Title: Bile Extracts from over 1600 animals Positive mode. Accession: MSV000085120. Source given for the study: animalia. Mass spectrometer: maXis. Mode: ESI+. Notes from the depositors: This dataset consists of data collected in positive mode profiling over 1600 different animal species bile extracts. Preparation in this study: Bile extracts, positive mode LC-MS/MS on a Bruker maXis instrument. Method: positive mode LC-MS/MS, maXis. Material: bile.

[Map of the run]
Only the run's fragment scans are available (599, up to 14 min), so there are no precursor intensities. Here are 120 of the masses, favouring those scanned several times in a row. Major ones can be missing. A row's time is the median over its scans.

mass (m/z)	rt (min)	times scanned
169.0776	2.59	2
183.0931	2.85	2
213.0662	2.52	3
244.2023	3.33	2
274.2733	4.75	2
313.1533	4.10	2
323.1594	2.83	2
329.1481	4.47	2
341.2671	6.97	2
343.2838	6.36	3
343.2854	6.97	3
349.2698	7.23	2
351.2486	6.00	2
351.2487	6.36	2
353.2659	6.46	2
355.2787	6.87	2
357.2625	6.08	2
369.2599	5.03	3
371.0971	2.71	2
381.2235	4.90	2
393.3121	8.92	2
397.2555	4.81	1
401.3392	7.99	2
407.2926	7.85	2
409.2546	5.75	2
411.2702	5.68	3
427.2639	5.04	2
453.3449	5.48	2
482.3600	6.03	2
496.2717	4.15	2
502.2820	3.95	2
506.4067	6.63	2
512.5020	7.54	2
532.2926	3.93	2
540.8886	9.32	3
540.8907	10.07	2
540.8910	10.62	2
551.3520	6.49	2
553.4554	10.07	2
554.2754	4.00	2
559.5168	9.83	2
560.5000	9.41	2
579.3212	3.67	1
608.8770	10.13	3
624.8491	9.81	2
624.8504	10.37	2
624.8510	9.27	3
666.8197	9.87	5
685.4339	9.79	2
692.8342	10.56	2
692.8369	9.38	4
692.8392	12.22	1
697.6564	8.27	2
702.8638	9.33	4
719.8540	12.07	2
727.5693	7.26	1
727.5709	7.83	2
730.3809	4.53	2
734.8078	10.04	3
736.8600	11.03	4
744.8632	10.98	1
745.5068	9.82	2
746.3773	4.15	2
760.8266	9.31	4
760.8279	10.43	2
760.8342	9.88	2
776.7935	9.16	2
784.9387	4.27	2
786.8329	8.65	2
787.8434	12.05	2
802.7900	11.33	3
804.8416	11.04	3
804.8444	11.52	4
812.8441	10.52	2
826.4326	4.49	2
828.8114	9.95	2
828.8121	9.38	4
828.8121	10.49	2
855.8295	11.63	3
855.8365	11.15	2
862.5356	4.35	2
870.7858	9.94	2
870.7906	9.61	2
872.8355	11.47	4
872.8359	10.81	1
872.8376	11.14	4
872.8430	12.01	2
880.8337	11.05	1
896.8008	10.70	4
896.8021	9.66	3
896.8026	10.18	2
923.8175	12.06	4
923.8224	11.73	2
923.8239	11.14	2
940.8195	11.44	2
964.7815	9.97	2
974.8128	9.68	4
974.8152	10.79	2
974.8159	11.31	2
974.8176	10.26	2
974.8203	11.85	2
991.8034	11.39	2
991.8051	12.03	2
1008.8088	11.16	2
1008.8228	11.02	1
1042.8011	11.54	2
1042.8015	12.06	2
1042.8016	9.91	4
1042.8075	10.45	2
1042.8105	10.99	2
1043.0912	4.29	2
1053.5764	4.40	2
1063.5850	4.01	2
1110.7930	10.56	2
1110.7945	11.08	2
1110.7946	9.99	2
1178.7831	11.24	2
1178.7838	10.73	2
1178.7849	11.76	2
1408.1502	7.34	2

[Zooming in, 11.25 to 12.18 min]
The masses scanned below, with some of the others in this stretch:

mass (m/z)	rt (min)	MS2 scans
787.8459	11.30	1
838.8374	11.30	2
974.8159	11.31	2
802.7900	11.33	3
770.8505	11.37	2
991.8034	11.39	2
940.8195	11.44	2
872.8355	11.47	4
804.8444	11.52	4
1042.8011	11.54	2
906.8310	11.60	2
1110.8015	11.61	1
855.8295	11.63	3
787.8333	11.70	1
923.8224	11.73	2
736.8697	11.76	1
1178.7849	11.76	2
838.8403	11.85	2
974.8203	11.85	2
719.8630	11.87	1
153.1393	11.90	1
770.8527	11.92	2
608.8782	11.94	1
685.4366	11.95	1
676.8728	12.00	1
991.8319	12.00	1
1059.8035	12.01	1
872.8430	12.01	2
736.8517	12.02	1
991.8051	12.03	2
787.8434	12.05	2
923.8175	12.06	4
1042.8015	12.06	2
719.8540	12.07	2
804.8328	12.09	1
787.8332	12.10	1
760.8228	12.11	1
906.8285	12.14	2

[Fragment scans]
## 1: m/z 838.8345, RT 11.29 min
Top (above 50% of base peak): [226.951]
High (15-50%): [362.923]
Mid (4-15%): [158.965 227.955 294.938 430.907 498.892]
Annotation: Likely salt cluster ion. Confidence 0.89.

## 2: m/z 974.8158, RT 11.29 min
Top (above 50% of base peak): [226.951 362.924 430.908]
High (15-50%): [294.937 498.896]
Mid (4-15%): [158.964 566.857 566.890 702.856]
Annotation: Best ion formula, uncertain: C63H108NO6+. A better scan would help confirm this. Much of the strong signal is not assigned to this ion.

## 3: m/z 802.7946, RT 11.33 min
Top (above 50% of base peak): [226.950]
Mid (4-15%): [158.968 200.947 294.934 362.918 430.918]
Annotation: Reads as salt cluster ion (C9H13O20Cl2Na11K+). Confidence 0.68.

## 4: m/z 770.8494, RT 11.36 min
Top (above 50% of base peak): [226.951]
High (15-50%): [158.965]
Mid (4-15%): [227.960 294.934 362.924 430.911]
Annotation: Likely salt cluster ion. Confidence 0.90.

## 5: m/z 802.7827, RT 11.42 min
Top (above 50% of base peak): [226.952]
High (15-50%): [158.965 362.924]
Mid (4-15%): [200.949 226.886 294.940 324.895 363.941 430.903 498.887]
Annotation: Reads as salt cluster ion (C9H13O20Cl2Na11K+). Confidence 0.68.

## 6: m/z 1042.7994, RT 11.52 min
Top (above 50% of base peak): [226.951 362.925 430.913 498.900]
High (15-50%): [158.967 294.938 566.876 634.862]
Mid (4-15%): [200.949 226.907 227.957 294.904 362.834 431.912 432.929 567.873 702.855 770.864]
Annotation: Likely salt cluster ion. Confidence 0.95.

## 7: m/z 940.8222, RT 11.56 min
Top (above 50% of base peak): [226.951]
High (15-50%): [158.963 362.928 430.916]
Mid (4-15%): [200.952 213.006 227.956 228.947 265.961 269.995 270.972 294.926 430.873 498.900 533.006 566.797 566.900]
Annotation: Best ion formula, uncertain: C60H110NO6+. A better scan would help confirm this. Much of the strong signal is not assigned to this ion.

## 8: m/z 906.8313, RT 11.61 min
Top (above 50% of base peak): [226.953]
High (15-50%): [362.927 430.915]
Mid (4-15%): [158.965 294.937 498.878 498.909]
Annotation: Likely salt cluster ion. A better scan would help confirm this. Confidence 0.87.

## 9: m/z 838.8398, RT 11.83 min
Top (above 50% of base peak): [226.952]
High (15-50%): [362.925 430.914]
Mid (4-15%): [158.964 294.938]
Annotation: Likely salt cluster ion. Confidence 0.89.

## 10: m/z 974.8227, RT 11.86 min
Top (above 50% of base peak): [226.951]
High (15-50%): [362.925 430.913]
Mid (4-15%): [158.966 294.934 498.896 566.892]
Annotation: Reads as salt cluster ion (C14H14O28Na15+). Confidence 0.65.

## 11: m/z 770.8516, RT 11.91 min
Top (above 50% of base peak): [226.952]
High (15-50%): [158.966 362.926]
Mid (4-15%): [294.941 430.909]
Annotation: Likely salt cluster ion. A better scan would help confirm this. Confidence 0.88.

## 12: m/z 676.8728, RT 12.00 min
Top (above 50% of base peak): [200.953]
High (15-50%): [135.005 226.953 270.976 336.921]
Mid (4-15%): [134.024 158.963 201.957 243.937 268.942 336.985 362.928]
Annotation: Likely inorganic or metal-containing ion. Confidence 0.80.

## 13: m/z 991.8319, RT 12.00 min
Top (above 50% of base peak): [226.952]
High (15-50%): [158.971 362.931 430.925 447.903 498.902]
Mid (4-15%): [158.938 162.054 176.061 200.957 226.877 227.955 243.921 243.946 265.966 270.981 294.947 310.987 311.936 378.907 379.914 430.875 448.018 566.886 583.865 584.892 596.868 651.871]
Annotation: Best ion formula, uncertain: C63H111N2O6+. Another ion of the same compound would help confirm this. Much of the strong signal is not assigned to this ion.

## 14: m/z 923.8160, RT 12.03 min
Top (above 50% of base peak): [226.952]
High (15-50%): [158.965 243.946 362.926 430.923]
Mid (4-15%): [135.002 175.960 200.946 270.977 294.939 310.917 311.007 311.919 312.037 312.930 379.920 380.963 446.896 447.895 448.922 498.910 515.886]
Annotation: Reads as salt cluster ion (C13H16NO24Na12K2+). A better scan would help confirm this. Confidence 0.75.

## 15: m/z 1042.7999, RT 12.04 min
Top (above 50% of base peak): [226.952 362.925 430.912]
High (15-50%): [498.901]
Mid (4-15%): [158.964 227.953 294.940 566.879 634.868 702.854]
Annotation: Likely salt cluster ion. Confidence 0.95.

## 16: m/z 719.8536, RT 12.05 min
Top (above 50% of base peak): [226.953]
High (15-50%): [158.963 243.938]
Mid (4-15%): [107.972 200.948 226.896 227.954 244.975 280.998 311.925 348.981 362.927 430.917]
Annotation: Reads as salt cluster ion (C9H9NO21Na11+). Confidence 0.54.

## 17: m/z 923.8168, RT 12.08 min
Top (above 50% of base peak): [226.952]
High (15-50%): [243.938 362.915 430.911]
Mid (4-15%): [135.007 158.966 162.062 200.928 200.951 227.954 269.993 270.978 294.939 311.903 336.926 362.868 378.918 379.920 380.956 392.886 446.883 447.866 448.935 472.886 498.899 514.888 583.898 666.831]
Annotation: Reads as salt cluster ion (C13H16NO24Na12K2+). A better scan would help confirm this. Confidence 0.75.

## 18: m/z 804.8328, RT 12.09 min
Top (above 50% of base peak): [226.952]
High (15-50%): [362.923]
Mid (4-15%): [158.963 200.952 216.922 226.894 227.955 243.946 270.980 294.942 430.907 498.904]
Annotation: Reads as salt cluster ion (C11H9O19F6Na9K+). A better scan would help confirm this. Confidence 0.74.

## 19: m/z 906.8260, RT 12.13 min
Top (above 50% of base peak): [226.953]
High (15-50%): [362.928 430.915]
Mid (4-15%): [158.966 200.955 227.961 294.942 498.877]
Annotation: Likely salt cluster ion. A better scan would help confirm this. Confidence 0.88.

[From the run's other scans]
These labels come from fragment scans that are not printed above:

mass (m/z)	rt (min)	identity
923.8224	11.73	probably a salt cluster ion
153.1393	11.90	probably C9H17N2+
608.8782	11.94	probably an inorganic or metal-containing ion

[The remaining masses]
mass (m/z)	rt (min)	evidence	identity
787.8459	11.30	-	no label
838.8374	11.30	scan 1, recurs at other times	probably a salt cluster ion (perhaps background, or a peak's tail)
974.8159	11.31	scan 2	tentatively C63H108NO6+ (the spectrum may be mixed)
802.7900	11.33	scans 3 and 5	probably a salt cluster ion
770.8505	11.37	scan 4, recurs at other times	probably a salt cluster ion (perhaps background, or a peak's tail)
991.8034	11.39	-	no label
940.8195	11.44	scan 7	tentatively C60H110NO6+ (the spectrum may be mixed)
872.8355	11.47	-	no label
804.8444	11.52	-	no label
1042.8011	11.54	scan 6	probably a salt cluster ion
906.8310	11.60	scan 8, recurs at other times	probably a salt cluster ion (perhaps background, or a peak's tail)
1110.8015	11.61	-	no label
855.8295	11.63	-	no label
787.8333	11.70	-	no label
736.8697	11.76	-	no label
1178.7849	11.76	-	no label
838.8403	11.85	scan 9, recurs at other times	probably a salt cluster ion (perhaps background, or a peak's tail)
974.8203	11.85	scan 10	probably a salt cluster ion
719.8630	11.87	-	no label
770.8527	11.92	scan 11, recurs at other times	probably a salt cluster ion (perhaps background, or a peak's tail)
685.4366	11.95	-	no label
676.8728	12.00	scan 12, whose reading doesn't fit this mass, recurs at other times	no label (perhaps background, or a peak's tail)
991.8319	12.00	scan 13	tentatively C63H111N2O6+ (the spectrum may be mixed)
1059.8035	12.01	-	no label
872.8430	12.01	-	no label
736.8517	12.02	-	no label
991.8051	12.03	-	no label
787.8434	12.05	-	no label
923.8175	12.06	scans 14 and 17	probably a salt cluster ion
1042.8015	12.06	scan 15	probably a salt cluster ion
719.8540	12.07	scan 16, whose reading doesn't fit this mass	no label
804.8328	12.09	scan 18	probably a salt cluster ion
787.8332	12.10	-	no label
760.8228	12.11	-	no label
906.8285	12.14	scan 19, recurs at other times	probably a salt cluster ion (perhaps background, or a peak's tail)